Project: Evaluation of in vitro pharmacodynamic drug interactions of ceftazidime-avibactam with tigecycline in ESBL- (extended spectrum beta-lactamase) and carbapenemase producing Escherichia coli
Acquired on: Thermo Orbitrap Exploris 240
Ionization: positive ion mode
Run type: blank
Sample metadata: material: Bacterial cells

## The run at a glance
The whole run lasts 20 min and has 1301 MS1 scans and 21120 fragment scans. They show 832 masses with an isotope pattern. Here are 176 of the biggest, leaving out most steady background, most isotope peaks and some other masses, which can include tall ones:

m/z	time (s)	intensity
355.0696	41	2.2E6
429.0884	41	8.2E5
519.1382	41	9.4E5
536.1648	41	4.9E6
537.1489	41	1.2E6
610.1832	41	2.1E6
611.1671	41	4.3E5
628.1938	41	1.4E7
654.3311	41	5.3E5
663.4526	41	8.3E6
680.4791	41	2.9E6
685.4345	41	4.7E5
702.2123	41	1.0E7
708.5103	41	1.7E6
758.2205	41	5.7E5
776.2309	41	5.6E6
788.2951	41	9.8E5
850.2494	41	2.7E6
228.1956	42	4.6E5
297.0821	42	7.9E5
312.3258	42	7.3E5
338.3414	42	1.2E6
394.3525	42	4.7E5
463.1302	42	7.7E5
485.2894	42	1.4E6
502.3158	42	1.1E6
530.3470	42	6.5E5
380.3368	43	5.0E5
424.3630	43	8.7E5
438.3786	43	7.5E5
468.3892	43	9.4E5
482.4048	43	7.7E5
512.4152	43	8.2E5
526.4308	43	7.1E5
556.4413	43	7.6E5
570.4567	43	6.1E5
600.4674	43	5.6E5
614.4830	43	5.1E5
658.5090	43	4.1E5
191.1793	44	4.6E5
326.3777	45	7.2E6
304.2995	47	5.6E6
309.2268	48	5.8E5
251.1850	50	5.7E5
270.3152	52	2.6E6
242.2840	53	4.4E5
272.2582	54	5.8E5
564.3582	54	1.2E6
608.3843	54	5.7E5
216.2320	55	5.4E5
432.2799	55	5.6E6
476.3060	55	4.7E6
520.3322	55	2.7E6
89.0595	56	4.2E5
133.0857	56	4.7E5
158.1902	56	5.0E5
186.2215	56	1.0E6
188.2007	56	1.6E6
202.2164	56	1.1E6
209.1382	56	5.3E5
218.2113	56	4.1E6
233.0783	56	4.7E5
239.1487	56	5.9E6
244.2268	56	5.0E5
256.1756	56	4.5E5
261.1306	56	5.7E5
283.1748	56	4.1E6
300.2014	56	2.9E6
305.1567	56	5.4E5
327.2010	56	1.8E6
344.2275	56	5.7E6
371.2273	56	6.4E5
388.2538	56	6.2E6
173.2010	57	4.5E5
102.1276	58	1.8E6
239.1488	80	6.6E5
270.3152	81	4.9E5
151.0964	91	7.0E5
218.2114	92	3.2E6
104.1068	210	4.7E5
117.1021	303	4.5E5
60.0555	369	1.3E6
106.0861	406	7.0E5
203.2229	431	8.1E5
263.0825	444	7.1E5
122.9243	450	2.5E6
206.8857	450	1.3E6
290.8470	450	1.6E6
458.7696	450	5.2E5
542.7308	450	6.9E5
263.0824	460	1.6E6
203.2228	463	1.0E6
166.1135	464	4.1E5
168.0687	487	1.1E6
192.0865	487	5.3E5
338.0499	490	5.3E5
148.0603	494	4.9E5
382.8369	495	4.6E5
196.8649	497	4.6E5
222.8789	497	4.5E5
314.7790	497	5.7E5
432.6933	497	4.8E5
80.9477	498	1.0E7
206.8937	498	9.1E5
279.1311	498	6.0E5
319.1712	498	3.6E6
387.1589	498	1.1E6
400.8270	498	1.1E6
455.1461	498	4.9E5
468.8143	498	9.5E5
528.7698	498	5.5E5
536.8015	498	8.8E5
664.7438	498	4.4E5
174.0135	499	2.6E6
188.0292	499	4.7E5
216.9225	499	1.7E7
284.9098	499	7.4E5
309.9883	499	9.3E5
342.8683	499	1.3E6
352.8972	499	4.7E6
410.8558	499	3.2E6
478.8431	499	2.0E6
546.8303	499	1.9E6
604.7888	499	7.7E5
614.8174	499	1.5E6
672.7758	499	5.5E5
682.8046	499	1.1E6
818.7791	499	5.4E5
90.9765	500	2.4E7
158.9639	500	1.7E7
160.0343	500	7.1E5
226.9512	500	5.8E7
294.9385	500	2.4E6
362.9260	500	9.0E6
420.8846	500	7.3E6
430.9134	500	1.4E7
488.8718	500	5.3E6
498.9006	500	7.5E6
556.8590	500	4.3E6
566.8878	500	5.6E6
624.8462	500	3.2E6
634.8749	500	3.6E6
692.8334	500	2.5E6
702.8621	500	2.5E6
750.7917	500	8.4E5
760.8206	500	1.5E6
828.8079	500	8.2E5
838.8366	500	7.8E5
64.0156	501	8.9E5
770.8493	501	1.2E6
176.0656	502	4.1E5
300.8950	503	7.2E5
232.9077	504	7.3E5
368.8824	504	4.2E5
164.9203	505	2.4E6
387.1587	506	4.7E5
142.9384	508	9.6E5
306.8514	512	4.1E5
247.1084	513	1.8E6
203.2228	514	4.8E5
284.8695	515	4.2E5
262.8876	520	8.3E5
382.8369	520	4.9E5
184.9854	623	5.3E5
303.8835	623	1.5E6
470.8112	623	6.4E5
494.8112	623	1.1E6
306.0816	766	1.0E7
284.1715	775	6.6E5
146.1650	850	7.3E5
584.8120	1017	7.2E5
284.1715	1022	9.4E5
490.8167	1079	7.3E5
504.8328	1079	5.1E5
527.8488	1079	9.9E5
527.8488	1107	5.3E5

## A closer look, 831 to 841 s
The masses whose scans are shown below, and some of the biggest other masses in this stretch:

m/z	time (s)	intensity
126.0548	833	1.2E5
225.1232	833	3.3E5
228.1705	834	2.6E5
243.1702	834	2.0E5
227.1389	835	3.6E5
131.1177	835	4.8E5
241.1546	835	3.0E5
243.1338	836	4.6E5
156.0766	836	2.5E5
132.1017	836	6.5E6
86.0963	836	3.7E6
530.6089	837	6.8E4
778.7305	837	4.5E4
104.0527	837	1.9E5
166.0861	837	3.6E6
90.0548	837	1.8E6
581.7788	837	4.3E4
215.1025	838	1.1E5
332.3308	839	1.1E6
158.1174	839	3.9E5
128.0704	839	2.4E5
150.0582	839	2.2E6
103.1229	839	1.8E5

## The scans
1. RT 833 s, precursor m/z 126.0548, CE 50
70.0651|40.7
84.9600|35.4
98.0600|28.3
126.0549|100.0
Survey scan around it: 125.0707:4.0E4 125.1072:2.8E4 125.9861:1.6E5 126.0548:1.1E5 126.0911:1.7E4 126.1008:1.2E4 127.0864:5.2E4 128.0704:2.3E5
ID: Assigned ions: 98.0600 C5H8NO+, 70.0651 C4H8N+. Ion formula C6H8NO2+; adduct and structure open. Confidence 0.98.

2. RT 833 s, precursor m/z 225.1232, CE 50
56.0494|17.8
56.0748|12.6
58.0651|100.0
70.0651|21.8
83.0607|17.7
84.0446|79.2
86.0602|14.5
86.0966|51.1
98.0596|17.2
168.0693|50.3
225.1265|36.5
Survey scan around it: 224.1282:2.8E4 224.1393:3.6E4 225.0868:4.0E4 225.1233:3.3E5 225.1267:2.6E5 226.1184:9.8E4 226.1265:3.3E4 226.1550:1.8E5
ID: Assigned ions: 84.0446 C4H6NO+, 58.0651 C3H8N+. Ion formula C11H17N2O3+; adduct and structure open. Confidence 0.99.

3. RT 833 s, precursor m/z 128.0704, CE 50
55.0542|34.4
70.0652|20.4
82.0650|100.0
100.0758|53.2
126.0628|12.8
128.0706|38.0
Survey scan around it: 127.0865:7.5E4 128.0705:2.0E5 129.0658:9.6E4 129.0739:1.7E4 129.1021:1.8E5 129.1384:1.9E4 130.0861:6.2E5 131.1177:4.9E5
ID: Likely formula C6H9NO2 ([M+H]+, ion C6H10NO2+). Confidence 0.83.

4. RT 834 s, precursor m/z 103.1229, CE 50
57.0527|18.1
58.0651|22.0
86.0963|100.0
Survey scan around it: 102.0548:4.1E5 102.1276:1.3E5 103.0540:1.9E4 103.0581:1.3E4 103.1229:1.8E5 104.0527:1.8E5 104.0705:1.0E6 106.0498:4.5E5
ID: Assigned ions: 86.0963 C5H12N+, 58.0651 C3H8N+. Likely formula C5H14N2 ([M+H]+, ion C5H15N2+). Confidence 0.98.
Ranked candidates for C5H14N2 [M+H]+:
Dimethylaminopropylamine, CN(C)CCCN, p=12%
Cadaverine, NCCCCCN, p=5%
N'-ethylpropane-1,3-diamine, CCNCCCN, p=4%
something else, p=79%

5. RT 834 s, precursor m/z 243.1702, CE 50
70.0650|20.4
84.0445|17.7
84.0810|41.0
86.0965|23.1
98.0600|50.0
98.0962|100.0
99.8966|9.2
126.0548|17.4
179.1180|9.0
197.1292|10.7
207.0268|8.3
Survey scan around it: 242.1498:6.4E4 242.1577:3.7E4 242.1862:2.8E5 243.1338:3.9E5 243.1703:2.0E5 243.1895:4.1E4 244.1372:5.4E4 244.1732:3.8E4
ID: Peaks explained: 98.0962 C6H12N+, 98.0600 C5H8NO+, 84.0810 C5H10N+. Ion formula C12H23N2O3+; adduct and structure open. Confidence 0.96.

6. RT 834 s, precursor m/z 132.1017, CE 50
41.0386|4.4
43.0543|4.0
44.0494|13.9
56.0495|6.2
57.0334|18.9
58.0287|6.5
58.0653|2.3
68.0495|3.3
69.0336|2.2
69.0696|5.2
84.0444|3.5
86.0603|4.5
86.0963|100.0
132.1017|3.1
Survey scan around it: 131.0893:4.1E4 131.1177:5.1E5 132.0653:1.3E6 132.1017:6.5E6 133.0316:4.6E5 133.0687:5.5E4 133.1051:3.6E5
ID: Tentative: Leucine (C6H13NO2, [M+H]+), CC(C)CC(N)C(=O)O, or a close isomer. Alternative with the same formula: Norleucine (CCCCC(N)C(=O)O).

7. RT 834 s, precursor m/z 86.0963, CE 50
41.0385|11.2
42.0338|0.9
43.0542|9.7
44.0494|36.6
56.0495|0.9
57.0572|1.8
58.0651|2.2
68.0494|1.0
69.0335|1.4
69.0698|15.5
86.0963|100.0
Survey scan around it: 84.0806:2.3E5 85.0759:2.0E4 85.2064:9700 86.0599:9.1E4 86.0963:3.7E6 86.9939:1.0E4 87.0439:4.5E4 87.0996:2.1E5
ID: Fragment formulas: 69.0698 C5H9+, 44.0494 C2H6N+, 41.0385 C3H5+. Ion formula C5H12N+; adduct and structure open. May be an in-source fragment. Confidence 1.00.

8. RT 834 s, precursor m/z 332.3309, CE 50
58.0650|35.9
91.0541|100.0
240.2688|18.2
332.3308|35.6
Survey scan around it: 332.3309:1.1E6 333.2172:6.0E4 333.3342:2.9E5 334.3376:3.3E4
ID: Fragment formulas: 240.2688 C16H34N+, 91.0541 C7H7+, 58.0650 C3H8N+. [M]+ of C23H42N: Benzyl-dimethyl-tetradecylammonium, CCCCCCCCCCCCCC[N+](C)(C)Cc1ccccc1, or an isomer much like it. Confidence 0.96.

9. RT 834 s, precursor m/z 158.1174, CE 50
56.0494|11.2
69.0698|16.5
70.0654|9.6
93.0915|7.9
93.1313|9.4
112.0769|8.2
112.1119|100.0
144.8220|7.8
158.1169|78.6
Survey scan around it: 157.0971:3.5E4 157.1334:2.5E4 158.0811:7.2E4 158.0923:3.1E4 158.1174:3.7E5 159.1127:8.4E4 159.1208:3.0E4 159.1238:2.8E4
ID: Fragment formulas: 112.1119 C7H14N+, 70.0654 C4H8N+, 69.0698 C5H9+, 56.0494 C3H6N+. Likely formula C8H15NO2 ([M+H]+, ion C8H16NO2+). Confidence 0.82.
Ranked candidates for C8H15NO2 [M+H]+:
2-(ethenylamino)-4-methylpentanoic acid, C=CNC(CC(C)C)C(=O)O, p=18%
2-methyl-4-(2-methylpropyl)-1,3-oxazolidin-5-one, CC(C)CC1NC(C)OC1=O, p=9%
2-(pentylideneamino)propanoic acid, CCCCC=NC(C)C(=O)O, p=6%
C=CNC(C(=O)O)C(C)CC (in silico), p=5%
something else, p=62%

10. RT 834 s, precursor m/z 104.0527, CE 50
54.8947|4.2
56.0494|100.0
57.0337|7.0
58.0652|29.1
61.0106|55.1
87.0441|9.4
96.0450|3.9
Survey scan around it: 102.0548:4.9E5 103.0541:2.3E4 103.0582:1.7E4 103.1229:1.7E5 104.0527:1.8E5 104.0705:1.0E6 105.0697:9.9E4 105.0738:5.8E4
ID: Peaks explained: 61.0106 C2H5S+, 58.0652 C3H8N+, 56.0494 C3H6N+. Likely formula C4H9NS ([M+H]+, ion C4H10NS+). Confidence 0.92.
Ranked candidates for C4H9NS [M+H]+:
CSCCC=N (in silico), p=17%
1-(methylsulfanylmethyl)aziridine, CSCN1CC1, p=10%
N-(methylsulfanylmethyl)ethenamine, C=CNCSC, p=5%
something else, p=68%

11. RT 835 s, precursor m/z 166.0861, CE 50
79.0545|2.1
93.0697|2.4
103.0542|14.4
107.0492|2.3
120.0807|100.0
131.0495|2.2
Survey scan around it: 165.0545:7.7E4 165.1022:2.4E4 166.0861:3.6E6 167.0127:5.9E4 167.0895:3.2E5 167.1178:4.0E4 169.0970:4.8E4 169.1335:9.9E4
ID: Neutral losses: CH2O2 (formic acid (or H2O + CO)) to 120.0807. Diagnostic: 120.0807 phenylalanine immonium. Phenylalanine, C9H11NO2, [M+H]+, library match (level 2). SMILES NC(Cc1ccccc1)C(=O)O

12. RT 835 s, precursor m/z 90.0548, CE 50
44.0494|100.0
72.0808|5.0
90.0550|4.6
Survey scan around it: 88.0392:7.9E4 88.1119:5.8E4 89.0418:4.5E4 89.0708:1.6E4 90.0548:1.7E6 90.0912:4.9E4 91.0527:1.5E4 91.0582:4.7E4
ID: Ion formula C3H8NO2+; adduct and structure open. Confidence 1.00.
Ranked candidates for C3H7NO2 [M+H]+:
Alanine, CC(N)C(=O)O, p=23%
something else, p=77%

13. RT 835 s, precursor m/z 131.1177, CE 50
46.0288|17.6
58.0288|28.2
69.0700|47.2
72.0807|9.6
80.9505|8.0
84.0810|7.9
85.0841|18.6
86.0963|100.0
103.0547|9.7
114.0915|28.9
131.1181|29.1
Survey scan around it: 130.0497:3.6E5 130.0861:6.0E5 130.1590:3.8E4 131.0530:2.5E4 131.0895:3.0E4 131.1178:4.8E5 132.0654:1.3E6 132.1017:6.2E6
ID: Peaks explained: 114.0915 C6H12NO+, 86.0963 C5H12N+, 72.0807 C4H10N+, 69.0700 C5H9+, 58.0288 C2H4NO+, 46.0288 CH4NO+. Likely formula C6H14N2O ([M+H]+, ion C6H15N2O+). Confidence 0.97. Class: Carboxylic acids and derivatives.
Ranked candidates for C6H14N2O [M+H]+:
N-(5-aminopentyl)formamide, NCCCCCNC=O, p=45%
something else, p=55%

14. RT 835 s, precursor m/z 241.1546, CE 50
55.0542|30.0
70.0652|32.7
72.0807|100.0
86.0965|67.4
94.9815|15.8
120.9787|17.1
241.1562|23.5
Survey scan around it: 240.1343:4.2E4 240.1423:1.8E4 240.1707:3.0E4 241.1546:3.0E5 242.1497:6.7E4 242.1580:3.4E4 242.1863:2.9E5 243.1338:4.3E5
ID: Assigned ions: 86.0965 C5H12N+, 72.0807 C4H10N+, 70.0652 C4H8N+, 55.0542 C4H7+. Ion formula C12H21N2O3+; adduct and structure open. Confidence 1.00.

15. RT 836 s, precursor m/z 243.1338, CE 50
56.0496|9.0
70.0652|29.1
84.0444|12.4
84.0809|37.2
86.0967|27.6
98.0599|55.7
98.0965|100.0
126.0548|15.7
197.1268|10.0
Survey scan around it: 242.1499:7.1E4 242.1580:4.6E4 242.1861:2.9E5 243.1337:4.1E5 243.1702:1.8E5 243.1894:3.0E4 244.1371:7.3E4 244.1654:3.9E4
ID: Fragments: 98.0965 C6H12N+, 98.0599 C5H8NO+, 84.0809 C5H10N+, 70.0652 C4H8N+. Ion formula C11H19N2O4+; adduct and structure open. Confidence 0.99.

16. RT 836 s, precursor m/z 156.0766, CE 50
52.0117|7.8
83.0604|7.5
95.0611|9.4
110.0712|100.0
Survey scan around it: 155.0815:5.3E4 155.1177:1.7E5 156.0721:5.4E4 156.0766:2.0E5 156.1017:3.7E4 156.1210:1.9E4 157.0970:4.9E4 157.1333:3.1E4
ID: Assigned product ions: 110.0712 C5H8N3+, 95.0611 C5H7N2+, 83.0604 C4H7N2+. Best structure, with high confidence: histidine, NC(Cc1c[nH]cn1)C(=O)O (C6H9N3O2, [M+H]+). Confidence 0.95.
Ranked candidates for C6H9N3O2 [M+H]+:
histidine, NC(Cc1c[nH]cn1)C(=O)O, p=95%
something else, p=5%

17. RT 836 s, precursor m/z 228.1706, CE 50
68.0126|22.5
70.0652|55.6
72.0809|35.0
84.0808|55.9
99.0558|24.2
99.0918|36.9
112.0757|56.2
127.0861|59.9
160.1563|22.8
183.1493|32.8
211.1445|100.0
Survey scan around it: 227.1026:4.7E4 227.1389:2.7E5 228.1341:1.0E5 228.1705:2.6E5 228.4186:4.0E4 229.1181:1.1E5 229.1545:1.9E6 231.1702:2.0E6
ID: Assigned ions: 211.1445 C11H19N2O2+, 127.0861 C6H11N2O+. Ion formula C11H22N3O2+; adduct and structure open. Confidence 0.97.

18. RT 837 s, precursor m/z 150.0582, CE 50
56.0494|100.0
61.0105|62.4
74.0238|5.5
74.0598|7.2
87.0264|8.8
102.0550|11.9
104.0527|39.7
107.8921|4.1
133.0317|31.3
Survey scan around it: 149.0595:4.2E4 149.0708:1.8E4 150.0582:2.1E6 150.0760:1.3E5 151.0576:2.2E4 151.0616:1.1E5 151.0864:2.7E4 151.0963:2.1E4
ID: Losses: CH2O2 (formic acid (or H2O + CO)) to 104.0527. Putatively Methionine (C5H11NO2S, [M+H]+): CSCCC(N)C(=O)O

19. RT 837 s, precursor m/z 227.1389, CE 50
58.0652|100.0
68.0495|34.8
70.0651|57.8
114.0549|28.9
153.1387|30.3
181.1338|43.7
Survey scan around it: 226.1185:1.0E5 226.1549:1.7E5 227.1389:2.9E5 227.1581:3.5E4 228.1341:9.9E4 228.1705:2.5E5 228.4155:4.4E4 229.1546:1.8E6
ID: Fragments: 70.0651 C4H8N+, 58.0652 C3H8N+. Likely formula C11H18N2O3 ([M+H]+, ion C11H19N2O3+). Confidence 0.91.
Ranked candidates for C11H18N2O3 [M+H]+:
Staphyloamide A, CCC(C)C1NC(=O)C2(O)CCCN2C1=O, p=6%
cyclo(2-Hydroxy-Pro-Leu), CC(C)CC1NC(=O)C2(O)CCCN2C1=O, p=5%
CCC(C)C1NC(=O)C2CCC(O)N2C1=O, p=4%
something else, p=85%

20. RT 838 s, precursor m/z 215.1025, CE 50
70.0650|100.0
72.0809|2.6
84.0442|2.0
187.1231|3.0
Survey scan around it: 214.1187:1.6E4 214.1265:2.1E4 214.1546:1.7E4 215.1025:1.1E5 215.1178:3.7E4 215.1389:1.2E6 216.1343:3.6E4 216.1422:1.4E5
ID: Likely formula C9H14N2O4 ([M+H]+, ion C9H15N2O4+). Confidence 0.88. The spectrum may be mixed.

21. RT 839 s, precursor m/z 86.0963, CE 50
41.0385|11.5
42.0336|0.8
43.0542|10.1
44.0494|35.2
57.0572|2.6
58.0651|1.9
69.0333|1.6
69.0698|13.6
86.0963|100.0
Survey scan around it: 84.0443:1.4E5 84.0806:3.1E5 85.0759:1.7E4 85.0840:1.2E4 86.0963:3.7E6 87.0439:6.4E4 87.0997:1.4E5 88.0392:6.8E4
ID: Fragments: 69.0698 C5H9+, 44.0494 C2H6N+, 41.0385 C3H5+. Ion formula C5H12N+; adduct and structure open. May be an in-source fragment. Confidence 1.00.

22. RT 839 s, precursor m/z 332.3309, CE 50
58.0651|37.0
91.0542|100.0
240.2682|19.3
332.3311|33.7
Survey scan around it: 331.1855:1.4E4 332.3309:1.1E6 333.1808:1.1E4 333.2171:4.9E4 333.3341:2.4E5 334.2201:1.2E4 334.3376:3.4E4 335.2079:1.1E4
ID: Fragments: 240.2682 C16H34N+, 91.0542 C7H7+, 58.0651 C3H8N+. [M]+ of C23H42N: Benzyl-dimethyl-tetradecylammonium, CCCCCCCCCCCCCC[N+](C)(C)Cc1ccccc1, or an isomer much like it. Confidence 0.96.

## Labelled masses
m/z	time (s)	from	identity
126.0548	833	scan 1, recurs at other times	C6H8NO2+ (perhaps background, or a peak's tail)
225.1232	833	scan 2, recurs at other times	C11H17N2O3+ (perhaps background, or a peak's tail)
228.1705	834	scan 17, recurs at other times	C11H22N3O2+ (perhaps background, or a peak's tail)
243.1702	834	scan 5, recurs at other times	C12H23N2O3+ (perhaps background, or a peak's tail)
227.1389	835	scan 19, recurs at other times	probably C11H18N2O3 [M+H]+ (perhaps background, or a peak's tail)
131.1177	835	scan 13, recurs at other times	probably C6H14N2O [M+H]+ (perhaps background, or a peak's tail)
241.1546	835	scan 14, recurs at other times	C12H21N2O3+ (perhaps background, or a peak's tail)
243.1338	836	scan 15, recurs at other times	C11H19N2O4+ (perhaps background, or a peak's tail)
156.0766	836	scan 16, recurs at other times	histidine, C6H9N3O2 [M+H]+ (perhaps background, or a peak's tail)
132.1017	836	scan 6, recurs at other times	tentatively Leucine or an isomer, C6H13NO2 [M+H]+ (perhaps background, or a peak's tail)
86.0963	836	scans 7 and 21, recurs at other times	C5H12N+ (perhaps background, or a peak's tail)
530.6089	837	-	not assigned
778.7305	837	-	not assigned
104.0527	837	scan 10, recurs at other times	probably C4H9NS [M+H]+ (perhaps background, or a peak's tail)
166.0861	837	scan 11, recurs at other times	putatively Phenylalanine, C9H11NO2 [M+H]+ (perhaps background, or a peak's tail)
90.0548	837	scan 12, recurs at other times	C3H8NO2+ (perhaps background, or a peak's tail)
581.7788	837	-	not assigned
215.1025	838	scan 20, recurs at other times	probably C9H14N2O4 [M+H]+ (the spectrum may be mixed) (perhaps background, or a peak's tail)
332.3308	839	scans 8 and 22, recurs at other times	Benzyl-dimethyl-tetradecylammonium or an isomer, C23H42N [M]+, usually a lab contaminant (perhaps background, or a peak's tail)
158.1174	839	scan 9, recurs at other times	probably C8H15NO2 [M+H]+ (perhaps background, or a peak's tail)
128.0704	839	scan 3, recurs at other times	probably C6H9NO2 [M+H]+ (perhaps background, or a peak's tail)
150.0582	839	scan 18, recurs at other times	putatively Methionine, C5H11NO2S [M+H]+ (perhaps background, or a peak's tail)
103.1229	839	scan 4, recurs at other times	probably C5H14N2 [M+H]+ (perhaps background, or a peak's tail)